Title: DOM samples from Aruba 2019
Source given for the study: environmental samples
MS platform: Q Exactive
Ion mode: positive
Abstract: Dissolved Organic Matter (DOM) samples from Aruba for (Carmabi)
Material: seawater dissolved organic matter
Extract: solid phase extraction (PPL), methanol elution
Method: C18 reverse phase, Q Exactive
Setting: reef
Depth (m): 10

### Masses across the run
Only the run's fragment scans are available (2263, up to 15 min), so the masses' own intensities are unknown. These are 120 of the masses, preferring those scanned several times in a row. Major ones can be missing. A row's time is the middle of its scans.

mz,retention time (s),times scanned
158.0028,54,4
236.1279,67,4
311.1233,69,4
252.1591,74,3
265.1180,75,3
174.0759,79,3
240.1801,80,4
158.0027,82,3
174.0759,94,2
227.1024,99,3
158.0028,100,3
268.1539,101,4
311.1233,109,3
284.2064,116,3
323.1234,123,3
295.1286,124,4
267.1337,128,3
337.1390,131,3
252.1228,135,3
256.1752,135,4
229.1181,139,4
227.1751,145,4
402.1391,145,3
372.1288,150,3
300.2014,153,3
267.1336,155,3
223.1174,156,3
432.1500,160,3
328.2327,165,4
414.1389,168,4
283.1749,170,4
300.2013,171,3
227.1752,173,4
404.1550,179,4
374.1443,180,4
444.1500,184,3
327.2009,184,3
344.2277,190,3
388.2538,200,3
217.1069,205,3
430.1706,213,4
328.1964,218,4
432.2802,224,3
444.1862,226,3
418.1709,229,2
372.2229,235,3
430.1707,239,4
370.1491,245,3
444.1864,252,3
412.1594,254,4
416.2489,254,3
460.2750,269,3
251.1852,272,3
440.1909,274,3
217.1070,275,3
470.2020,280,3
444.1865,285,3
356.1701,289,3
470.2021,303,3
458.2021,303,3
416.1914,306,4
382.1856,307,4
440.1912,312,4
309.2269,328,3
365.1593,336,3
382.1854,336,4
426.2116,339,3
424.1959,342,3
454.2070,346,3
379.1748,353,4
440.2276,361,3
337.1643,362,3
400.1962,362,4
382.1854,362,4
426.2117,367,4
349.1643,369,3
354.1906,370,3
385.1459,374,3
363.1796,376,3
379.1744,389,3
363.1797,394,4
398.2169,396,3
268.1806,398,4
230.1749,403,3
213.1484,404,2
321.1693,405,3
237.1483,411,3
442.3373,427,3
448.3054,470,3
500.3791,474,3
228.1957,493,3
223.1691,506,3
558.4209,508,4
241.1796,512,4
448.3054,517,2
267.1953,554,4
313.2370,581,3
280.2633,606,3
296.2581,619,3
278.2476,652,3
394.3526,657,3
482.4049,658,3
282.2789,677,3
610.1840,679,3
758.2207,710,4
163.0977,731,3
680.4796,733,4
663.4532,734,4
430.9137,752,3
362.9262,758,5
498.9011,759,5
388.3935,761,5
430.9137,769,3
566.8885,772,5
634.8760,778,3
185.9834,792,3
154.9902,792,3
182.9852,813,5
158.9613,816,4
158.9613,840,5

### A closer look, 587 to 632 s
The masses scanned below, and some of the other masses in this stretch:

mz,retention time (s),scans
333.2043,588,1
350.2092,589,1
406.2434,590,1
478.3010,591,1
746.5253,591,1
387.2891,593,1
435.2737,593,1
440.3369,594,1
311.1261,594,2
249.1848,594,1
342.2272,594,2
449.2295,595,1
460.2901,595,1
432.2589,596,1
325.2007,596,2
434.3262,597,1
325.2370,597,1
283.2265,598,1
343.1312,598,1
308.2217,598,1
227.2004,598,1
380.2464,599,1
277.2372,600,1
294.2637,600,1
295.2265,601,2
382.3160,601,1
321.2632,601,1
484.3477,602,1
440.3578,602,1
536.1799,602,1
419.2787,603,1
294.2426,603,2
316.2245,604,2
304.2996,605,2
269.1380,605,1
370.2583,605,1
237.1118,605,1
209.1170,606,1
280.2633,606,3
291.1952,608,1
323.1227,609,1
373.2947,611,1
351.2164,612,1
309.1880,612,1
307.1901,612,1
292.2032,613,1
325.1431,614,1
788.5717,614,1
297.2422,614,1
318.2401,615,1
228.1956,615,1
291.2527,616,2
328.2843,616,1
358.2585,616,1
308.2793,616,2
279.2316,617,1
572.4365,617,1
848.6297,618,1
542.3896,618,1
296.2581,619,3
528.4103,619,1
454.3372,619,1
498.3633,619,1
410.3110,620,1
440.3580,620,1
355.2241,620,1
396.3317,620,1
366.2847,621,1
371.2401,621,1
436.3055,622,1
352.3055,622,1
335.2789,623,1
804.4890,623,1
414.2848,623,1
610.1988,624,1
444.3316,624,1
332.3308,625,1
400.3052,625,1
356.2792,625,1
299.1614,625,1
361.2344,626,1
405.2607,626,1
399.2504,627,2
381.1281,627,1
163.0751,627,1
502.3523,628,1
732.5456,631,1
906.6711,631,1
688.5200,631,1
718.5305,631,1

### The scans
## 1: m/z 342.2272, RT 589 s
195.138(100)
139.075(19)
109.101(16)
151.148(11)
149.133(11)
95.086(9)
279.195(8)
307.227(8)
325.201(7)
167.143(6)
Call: Fragment formulas: 195.138 C12H19O2+, 139.075 C8H11O2+, 109.101 C8H13+. Ion formula C18H32NO5+; adduct and structure open.

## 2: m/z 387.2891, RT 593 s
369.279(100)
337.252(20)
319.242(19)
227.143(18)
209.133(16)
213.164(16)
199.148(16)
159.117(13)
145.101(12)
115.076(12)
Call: Peaks explained: 369.279 C25H37O2+, 337.252 C24H33O+. Ion formula C25H39O3+; adduct and structure open. Likely class: Steroids and steroid derivatives.

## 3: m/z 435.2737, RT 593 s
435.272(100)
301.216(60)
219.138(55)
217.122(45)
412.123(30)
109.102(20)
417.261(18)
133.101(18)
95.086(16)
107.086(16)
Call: Fragment formulas: 301.216 C20H29O2+, 219.138 C14H19O2+. Best ion formula, uncertain: C25H39O6+.

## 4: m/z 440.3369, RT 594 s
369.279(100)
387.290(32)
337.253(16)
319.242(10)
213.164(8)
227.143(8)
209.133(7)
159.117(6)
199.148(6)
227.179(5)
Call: Fragment formulas: 387.290 C25H39O3+, 369.279 C25H37O2+, 337.253 C24H33O+. C25H42O5, [M+NH4]+: Cholic Acid, Methyl Ester or an isomer (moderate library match). COC(=O)CCC(C)C1CCC2C3C(O)CC4CC(O)CCC4(C)C3CC(O)C12C. (Lipids and lipid-like molecules > Steroids and steroid derivatives)

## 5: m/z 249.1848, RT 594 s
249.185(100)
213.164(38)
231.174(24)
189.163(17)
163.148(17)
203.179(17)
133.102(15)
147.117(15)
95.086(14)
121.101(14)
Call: Assigned ions: 231.174 C16H23O+, 213.164 C16H21+, 189.163 C14H21+. Ion formula C16H25O2+; adduct and structure open.

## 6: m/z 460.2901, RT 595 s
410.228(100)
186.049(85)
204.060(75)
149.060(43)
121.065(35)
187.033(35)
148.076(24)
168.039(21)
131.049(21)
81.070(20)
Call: Best ion formula, uncertain: C23H42NO8+. This ion alone may not settle the call.

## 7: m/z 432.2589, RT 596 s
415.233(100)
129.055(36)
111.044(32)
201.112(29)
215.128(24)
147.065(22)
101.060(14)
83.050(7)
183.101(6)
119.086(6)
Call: Fragments: 415.233 C21H35O8+, 129.055 C6H9O3+. Ion C21H38NO8+, likely [M+NH4]+ of C21H34O8; structure open.

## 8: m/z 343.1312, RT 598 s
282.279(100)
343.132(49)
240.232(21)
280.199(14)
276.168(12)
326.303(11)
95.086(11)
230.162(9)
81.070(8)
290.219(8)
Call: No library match. No formula scored well. By mass alone: 95.086 C7H11+, 81.070 C6H9+.

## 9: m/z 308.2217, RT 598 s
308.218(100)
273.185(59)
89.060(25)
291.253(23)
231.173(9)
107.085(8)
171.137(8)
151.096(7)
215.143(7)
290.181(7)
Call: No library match. No formula scored well. Losses from the precursor: H2O + NH3 to 273.185. By mass alone: 107.085 C8H11+, 89.060 C4H9O2+. Possible markers: 89.060 (polyethylene glycol unit).

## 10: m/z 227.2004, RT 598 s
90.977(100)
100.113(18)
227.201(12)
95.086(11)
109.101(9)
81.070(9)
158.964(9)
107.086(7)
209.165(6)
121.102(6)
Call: Assigned product ions: 121.102 C9H13+, 109.101 C8H13+, 107.086 C8H11+, 95.086 C7H11+, 81.070 C6H9+. Ion C14H27O2+, likely [M+H]+ of C14H26O2; structure open. Some main peaks are unassigned, so the spectrum may be mixed.

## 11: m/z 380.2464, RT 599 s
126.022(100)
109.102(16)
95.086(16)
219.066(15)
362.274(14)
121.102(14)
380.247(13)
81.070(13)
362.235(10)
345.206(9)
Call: Assigned product ions: 126.022 C2H8NO3S+, 121.102 C9H13+, 109.102 C8H13+, 95.086 C7H11+, 81.070 C6H9+. Ion C18H38NO5S+, likely [M+H]+ of C18H37NO5S; structure open.
Candidates for C18H37NO5S [M+H]+, with the chance of each:
  2-(16-hydroxyhexadecanoylamino)ethanesulfonic acid, O=C(CCCCCCCCCCCCCCCO)NCCS(=O)(=O)O: 18%
  CCCCCCCCCCCCCC(O)CC(=O)NCCS(=O)(=O)O (in silico): 10%
  something else: 72%

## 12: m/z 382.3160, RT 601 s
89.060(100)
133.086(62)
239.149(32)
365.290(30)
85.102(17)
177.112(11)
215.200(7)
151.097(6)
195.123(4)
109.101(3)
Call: Fragments: 133.086 C6H13O3+, 89.060 C4H9O2+. Ion C19H44NO6+, likely [M+NH4]+ of C19H40O6; structure open. Likely class: Organooxygen compounds.

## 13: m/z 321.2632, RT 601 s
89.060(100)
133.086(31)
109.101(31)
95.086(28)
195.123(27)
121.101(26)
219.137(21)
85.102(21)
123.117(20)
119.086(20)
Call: Fragments: 109.101 C8H13+, 95.086 C7H11+. Ion C17H37O5+, likely [M+H]+ of C17H36O5; structure open. Likely class: Organooxygen compounds.
Candidates for C17H36O5 [M+H]+, with the chance of each:
  2-[2-[2-(2-nonoxyethoxy)ethoxy]ethoxy]ethanol, CCCCCCCCCOCCOCCOCCOCCO: 19%
  something else: 81%

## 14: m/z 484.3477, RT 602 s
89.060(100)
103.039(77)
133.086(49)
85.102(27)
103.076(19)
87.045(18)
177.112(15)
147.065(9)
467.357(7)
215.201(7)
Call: Peaks explained: 133.086 C6H13O3+, 103.039 C4H7O3+, 89.060 C4H9O2+. Ion C23H50NO9+, likely [M+NH4]+ of C23H46O9; structure open.
Candidates for C23H46O9 [M+NH4]+, with the chance of each:
  CCCCCCCCCOCCOCCOCCOCCOCCOCCOCC(=O)O (in silico): 18%
  something else: 82%

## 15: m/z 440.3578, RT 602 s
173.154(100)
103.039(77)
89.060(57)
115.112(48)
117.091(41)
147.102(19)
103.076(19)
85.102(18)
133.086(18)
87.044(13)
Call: Peaks explained: 173.154 C10H21O2+, 147.102 C7H15O3+, 117.091 C6H13O2+, 115.112 C7H15O+, 103.039 C4H7O3+, 89.060 C4H9O2+. Ion C22H50NO7+, likely [M+NH4]+ of C22H46O7; structure open. Likely class: Organooxygen compounds.

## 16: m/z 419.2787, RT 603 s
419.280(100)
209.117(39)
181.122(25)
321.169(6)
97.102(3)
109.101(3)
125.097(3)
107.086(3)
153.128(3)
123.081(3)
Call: Assigned product ions: 209.117 C12H17O3+, 181.122 C11H17O2+. Ion formula C25H39O5+; adduct and structure open. Likely class: Prenol lipids.

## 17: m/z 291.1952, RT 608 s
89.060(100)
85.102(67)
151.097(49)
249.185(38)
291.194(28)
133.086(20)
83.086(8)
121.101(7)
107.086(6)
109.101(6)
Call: Peaks explained: 249.185 C16H25O2+, 85.102 C6H13+. Ion C18H27O3+, likely [M+H]+ of C18H26O3; structure open.

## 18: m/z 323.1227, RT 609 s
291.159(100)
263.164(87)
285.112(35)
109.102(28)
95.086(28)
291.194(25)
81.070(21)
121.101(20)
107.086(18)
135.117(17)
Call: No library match. No formula scored well. By mass alone: 121.101 C9H13+, 109.102 C8H13+, 107.086 C8H11+, 95.086 C7H11+, 81.070 C6H9+.

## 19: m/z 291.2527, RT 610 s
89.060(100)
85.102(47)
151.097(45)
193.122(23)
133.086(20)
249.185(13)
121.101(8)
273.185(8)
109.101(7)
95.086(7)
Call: Peaks explained: 151.097 C6H15O4+, 121.101 C9H13+, 109.101 C8H13+, 95.086 C7H11+, 85.102 C6H13+. Ion C16H35O4+, likely [M+H]+ of C16H34O4; structure open. Likely class: Organooxygen compounds.

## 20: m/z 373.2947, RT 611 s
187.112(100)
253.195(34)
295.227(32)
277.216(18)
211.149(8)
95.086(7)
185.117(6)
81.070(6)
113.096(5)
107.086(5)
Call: Best ion formula, uncertain: C21H41O5+. This ion alone may not settle the call.

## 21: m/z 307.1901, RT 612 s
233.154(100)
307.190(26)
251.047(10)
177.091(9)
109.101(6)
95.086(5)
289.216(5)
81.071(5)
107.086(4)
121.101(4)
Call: Fragment formulas: 233.154 C15H21O2+, 177.091 C11H13O2+, 109.101 C8H13+, 95.086 C7H11+. Ion formula C18H27O4+; adduct and structure open.

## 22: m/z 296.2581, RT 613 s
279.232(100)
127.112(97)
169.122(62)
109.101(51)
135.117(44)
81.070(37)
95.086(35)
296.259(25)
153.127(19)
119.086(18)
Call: Assigned ions: 279.232 C18H31O2+, 169.122 C10H17O2+, 127.112 C8H15O+, 109.101 C8H13+. Ion formula C18H34NO2+; adduct and structure open.

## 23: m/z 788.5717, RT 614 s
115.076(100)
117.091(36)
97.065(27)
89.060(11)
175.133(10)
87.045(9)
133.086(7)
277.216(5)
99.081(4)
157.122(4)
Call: Assigned ions: 117.091 C6H13O2+, 115.076 C6H11O2+, 97.065 C6H9O+. Best ion formula, uncertain: C39H82NO14+.
Candidates for C39H78O14 [M+NH4]+, with the chance of each:
  CC(O)COC(C)COC(C)COC(C)COC(C)COC(C)COC(C)COC(C)COC(C)COC(C)COC(C)COC(C)COCC1CO1 (in silico): 16%
  something else: 84%

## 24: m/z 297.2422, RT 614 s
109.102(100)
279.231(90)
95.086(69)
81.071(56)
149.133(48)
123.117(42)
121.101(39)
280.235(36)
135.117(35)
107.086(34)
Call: Peaks explained: 279.231 C18H31O2+, 149.133 C11H17+, 123.117 C9H15+, 109.102 C8H13+, 95.086 C7H11+, 81.071 C6H9+. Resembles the [M+H]+ spectrum of 8-hydroxy-8-(3-octyloxiran-2-yl)octanoic acid (CCCCCCCCC1OC1C(O)CCCCCCC(=O)O, m/z 315.2530); the precursor differs by -H2O. Ion formula C18H33O3+. The link is tentative.

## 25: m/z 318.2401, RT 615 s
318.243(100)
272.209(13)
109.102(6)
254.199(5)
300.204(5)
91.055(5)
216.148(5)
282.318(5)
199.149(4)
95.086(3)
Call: Ion formula C18H33NNaO2+; adduct and structure open. This ion alone may not settle the call.

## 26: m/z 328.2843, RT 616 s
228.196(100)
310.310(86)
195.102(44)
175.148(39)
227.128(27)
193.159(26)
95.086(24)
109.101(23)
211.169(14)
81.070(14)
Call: Peaks explained: 228.196 C13H26NO2+, 211.169 C13H23O2+, 175.148 C13H19+, 109.101 C8H13+, 95.086 C7H11+, 81.070 C6H9+. Ion formula C19H38NO3+; adduct and structure open.

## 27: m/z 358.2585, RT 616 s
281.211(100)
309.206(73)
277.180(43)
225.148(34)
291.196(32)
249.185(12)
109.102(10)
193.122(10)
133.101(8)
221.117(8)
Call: Fragments: 309.206 C18H29O4+, 281.211 C17H29O3+. Ion formula C19H36NO5+; adduct and structure open.

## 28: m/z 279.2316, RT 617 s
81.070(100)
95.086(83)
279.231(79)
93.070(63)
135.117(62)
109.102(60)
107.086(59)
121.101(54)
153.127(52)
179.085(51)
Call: Assigned ions: 135.117 C10H15+, 95.086 C7H11+, 93.070 C7H9+, 81.070 C6H9+. Ion formula C18H31O2+; adduct and structure open. Likely class: Fatty Acyls.

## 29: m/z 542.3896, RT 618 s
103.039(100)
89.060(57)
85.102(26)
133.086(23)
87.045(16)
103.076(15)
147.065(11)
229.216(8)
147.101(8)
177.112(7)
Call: Assigned ions: 133.086 C6H13O3+, 103.039 C4H7O3+, 89.060 C4H9O2+, 85.102 C6H13+. [M+NH4]+ of C26H52O10; a weak lead is CCCCCCCCCCOCCOCCOCCOCCOCCOCCOCCOCC(=O)O or something close to it. Likely class: Carboxylic acids and derivatives.

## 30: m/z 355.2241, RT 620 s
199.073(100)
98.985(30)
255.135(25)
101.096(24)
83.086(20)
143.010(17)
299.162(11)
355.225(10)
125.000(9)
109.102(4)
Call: Fragment formulas: 255.135 C10H24O5P+, 199.073 C6H16O5P+, 101.096 C6H13O+, 98.985 H4O4P+. Ion C16H36O6P+, likely [M+H]+ of C16H35O6P; structure open. Likely class: Organic phosphoric acids and derivatives.
Candidates for C16H35O6P [M+H]+, with the chance of each:
  CCCCOCCOP(=O)(OCCCC)OCCOCCCC (in silico): 22%
  something else: 78%

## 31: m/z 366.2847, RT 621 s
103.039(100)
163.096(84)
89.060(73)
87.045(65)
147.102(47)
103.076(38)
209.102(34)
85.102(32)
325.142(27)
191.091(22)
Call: Ion formula C18H40NO6+; adduct and structure open.

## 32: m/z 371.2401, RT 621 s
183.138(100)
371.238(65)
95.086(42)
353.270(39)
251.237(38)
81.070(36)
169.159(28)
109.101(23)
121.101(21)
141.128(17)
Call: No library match. No formula scored well. By mass alone: 169.159 C11H21O+, 141.128 C9H17O+, 121.101 C9H13+, 109.101 C8H13+, 95.086 C7H11+.

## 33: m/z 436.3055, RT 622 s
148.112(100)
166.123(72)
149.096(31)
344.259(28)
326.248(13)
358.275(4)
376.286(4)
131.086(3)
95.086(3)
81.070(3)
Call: Fragment formulas: 344.259 C22H34NO2+, 166.123 C10H16NO+, 149.096 C10H13O+, 148.112 C10H14N+. Ion formula C25H42NO5+; adduct and structure open.

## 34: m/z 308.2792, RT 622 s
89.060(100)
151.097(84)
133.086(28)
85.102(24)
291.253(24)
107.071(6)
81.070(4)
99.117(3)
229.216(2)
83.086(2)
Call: This mass peaks at the same time as that of scan 19, and the two masses fit one molecule, C16H34O4, as [M+H]+ there and [M+NH4]+ here. Fragment formulas: 291.253 C16H35O4+, 151.097 C6H15O4+, 85.102 C6H13+. [M+NH4]+ of C16H34O4; a weak lead is 2-[2-(2-decoxyethoxy)ethoxy]ethanol, CCCCCCCCCCOCCOCCOCCO or something close to it. Likely class: Organooxygen compounds.

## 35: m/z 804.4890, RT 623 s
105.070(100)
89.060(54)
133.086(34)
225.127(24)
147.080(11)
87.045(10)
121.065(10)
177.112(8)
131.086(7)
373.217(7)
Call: Fragment formulas: 225.127 C16H17O+, 105.070 C8H9+. Ion C44H70NO12+, likely [M+NH4]+ of C44H66O12; structure open.

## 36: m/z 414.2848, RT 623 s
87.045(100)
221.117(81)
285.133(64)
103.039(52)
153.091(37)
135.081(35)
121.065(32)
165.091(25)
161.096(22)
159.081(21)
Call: Fragment formulas: 285.133 C14H21O6+, 221.117 C13H17O3+, 153.091 C9H13O2+, 135.081 C9H11O+, 103.039 C4H7O3+, 87.045 C4H7O2+. Ion C22H40NO6+, likely [M+NH4]+ of C22H36O6; structure open.
Candidates for C22H36O6 [M+NH4]+, with the chance of each:
  CC(C)(C)CC(C)(C)c1ccc(OCCOCCOCCOCC(=O)O)cc1 (in silico): 11%
  2-[2-[2-[2-(4-octylphenoxy)ethoxy]ethoxy]ethoxy]acetic acid, CCCCCCCCc1ccc(OCCOCCOCCOCC(=O)O)cc1: 8%
  CCCCCC(C)(C)c1ccc(OCCOCCOCCOCC(=O)O)cc1: 5%
  something else: 76%

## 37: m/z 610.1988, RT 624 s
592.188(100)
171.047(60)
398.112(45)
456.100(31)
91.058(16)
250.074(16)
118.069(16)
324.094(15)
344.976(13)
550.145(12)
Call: Fragment formulas: 592.188 C27H27FN9O4S+, 171.047 C8H11O2S+, 91.058 C4H11S+. Formula only (level 4): C27H28FN9O5S, [M+H]+.

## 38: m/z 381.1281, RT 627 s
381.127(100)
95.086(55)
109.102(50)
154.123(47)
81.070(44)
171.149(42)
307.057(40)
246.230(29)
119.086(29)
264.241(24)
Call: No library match. No formula scored well. By mass alone: 171.149 C9H19N2O+, 154.123 C9H16NO+, 109.102 C8H13+, 95.086 C7H11+, 81.070 C6H9+.

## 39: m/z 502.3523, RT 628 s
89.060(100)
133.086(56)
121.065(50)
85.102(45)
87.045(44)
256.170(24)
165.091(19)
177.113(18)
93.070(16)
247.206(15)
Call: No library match. No formula scored well. By mass alone: 133.086 C6H13O3+, 121.065 C8H9O+, 89.060 C4H9O2+, 87.045 C4H7O2+, 85.102 C6H13+. Possible markers: 133.086 (polyethylene glycol unit), 89.060 (polyethylene glycol unit).

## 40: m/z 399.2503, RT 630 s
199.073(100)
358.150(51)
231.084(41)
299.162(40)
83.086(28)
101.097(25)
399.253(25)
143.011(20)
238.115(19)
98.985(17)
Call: Peaks explained: 299.162 C12H28O6P+, 199.073 C6H16O5P+, 143.011 C2H8O5P+, 101.097 C6H13O+, 98.985 H4O4P+, 83.086 C6H11+. [M+H]+ of C18H39O7P; best candidate, uncertain: Tri(butoxyethyl)phosphate, CCCCOCCOP(=O)(OCCOCCCC)OCCOCCCC. Likely class: Organic phosphoric acids and derivatives.
Candidates for C18H39O7P [M+H]+, with the chance of each:
  Tri(butoxyethyl)phosphate, CCCCOCCOP(=O)(OCCOCCCC)OCCOCCCC: 65%
  tris[1-(2-methylpropoxy)ethyl] phosphate, CC(C)COC(C)OP(=O)(OC(C)OCC(C)C)OC(C)OCC(C)C: 5%
  something else: 30%

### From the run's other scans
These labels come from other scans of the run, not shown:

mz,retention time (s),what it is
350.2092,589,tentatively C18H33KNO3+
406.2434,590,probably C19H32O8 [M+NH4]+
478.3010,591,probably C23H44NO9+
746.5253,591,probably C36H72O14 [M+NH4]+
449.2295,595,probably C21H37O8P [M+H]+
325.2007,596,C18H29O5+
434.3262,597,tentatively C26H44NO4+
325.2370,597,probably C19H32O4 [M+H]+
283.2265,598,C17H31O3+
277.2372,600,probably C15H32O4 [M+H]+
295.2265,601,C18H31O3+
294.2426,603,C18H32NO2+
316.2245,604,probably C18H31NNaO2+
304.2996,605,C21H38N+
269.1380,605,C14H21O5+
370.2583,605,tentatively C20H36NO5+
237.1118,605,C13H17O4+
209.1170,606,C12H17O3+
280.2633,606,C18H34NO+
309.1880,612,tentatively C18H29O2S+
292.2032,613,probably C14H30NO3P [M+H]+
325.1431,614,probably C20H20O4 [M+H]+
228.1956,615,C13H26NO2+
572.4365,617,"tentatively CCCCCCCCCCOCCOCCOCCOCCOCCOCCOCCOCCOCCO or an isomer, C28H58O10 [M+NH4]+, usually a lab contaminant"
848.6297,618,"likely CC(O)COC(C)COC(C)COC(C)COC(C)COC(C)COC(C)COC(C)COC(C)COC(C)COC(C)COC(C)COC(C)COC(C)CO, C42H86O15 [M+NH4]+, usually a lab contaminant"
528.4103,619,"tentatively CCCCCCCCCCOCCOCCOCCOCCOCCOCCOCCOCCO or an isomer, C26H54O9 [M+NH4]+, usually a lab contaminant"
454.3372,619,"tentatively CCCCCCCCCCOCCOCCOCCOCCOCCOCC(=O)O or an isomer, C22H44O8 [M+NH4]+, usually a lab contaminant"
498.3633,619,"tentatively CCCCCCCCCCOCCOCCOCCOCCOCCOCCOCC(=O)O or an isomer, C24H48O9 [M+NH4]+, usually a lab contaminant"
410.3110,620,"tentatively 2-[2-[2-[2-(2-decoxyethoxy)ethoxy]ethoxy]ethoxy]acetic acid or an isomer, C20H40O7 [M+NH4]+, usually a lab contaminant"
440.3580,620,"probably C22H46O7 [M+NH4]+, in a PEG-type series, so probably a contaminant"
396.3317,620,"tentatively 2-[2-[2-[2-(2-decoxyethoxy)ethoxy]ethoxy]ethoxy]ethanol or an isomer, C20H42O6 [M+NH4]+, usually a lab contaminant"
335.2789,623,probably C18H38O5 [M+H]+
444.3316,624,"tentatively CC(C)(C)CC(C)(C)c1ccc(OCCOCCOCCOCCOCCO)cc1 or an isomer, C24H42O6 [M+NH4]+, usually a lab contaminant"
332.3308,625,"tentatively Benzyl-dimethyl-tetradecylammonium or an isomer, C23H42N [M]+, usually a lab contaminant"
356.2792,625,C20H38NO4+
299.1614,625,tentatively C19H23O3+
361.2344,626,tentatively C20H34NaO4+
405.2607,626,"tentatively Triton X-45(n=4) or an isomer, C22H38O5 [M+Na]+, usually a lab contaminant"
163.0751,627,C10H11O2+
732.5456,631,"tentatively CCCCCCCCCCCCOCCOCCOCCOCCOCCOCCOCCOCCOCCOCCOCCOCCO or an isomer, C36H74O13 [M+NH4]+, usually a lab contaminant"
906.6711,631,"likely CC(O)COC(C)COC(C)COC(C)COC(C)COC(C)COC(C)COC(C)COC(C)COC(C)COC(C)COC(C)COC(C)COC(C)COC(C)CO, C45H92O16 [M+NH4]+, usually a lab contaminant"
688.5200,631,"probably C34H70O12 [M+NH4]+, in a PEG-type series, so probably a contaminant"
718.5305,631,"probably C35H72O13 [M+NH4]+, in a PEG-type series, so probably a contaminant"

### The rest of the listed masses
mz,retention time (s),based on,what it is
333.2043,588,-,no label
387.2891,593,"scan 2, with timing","probably [M+H-2H2O]+ of the molecule that gives 440.3369 (tentatively Cholic Acid, Methyl Ester or an isomer)"
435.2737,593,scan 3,tentatively C25H39O6+
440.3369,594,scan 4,"tentatively Cholic Acid, Methyl Ester or an isomer, C25H42O5 [M+NH4]+"
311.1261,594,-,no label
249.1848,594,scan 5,C16H25O2+
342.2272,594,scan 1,C18H32NO5+
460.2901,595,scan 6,tentatively C23H42NO8+
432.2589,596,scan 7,probably C21H34O8 [M+NH4]+
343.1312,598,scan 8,no label
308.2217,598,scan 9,no label
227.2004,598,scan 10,probably C14H26O2 [M+H]+ (the spectrum may be mixed)
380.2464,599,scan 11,probably C18H37NO5S [M+H]+
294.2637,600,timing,probably [M+NH4]+ of the molecule that gives 277.2372 (C15H32O4)
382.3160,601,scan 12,probably C19H40O6 [M+NH4]+
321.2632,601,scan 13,probably C17H36O5 [M+H]+
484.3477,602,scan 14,probably C23H46O9 [M+NH4]+
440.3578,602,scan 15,"probably C22H46O7 [M+NH4]+, in a PEG-type series, so probably a contaminant"
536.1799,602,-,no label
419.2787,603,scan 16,C25H39O5+
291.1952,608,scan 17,probably C18H26O3 [M+H]+
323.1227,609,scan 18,no label
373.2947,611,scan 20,tentatively C21H41O5+
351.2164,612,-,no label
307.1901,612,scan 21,C18H27O4+
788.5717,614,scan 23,tentatively C39H82NO14+
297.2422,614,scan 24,C18H33O3+
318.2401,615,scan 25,probably C18H33NNaO2+
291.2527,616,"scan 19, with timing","probably [M+H]+ of the molecule that gives 308.2793 (tentatively 2-[2-(2-decoxyethoxy)ethoxy]ethanol or an isomer), usually a lab contaminant"
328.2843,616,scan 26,C19H38NO3+
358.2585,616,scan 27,C19H36NO5+
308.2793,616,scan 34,"tentatively 2-[2-(2-decoxyethoxy)ethoxy]ethanol or an isomer, C16H34O4 [M+NH4]+, usually a lab contaminant"
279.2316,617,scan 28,C18H31O2+
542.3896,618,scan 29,"tentatively CCCCCCCCCCOCCOCCOCCOCCOCCOCCOCCOCC(=O)O or an isomer, C26H52O10 [M+NH4]+, usually a lab contaminant"
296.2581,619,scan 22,C18H34NO2+
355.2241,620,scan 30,probably C16H35O6P [M+H]+
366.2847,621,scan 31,"C18H40NO6+, in a PEG-type series, so probably a contaminant"
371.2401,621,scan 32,no label
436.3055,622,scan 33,C25H42NO5+
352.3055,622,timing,probably [M+NH4]+ of the molecule that gives 335.2789 (C18H38O5)
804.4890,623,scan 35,probably C44H66O12 [M+NH4]+
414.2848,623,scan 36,probably C22H36O6 [M+NH4]+
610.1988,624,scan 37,probably C27H28FN9O5S [M+H]+
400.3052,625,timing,"probably [M+NH4]+ of the molecule that gives 405.2607 (tentatively Triton X-45(n=4) or an isomer), usually a lab contaminant"
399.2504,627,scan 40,"tentatively Tri(butoxyethyl)phosphate, C18H39O7P [M+H]+, usually a lab contaminant"
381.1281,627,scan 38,no label
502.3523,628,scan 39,no label

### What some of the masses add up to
- At 594 s, 2 masses probably come from one molecule, tentatively Cholic Acid, Methyl Ester or an isomer (C25H42O5): 440.3369 [M+NH4]+ and 387.2891 [M+H-2H2O]+.
- At 600 s, 2 masses probably come from one molecule, C15H32O4: 277.2372 [M+H]+ and 294.2637 [M+NH4]+.
- At 616 s, 2 masses probably come from one molecule, tentatively 2-[2-(2-decoxyethoxy)ethoxy]ethanol or an isomer (C16H34O4), usually a lab contaminant: 308.2793 [M+NH4]+ and 291.2527 [M+H]+.
- At 623 s, 2 masses probably come from one molecule, C18H38O5: 335.2789 [M+H]+ and 352.3055 [M+NH4]+.
- At 626 s, 2 masses probably come from one molecule, tentatively Triton X-45(n=4) or an isomer (C22H38O5), usually a lab contaminant: 405.2607 [M+Na]+ and 400.3052 [M+NH4]+.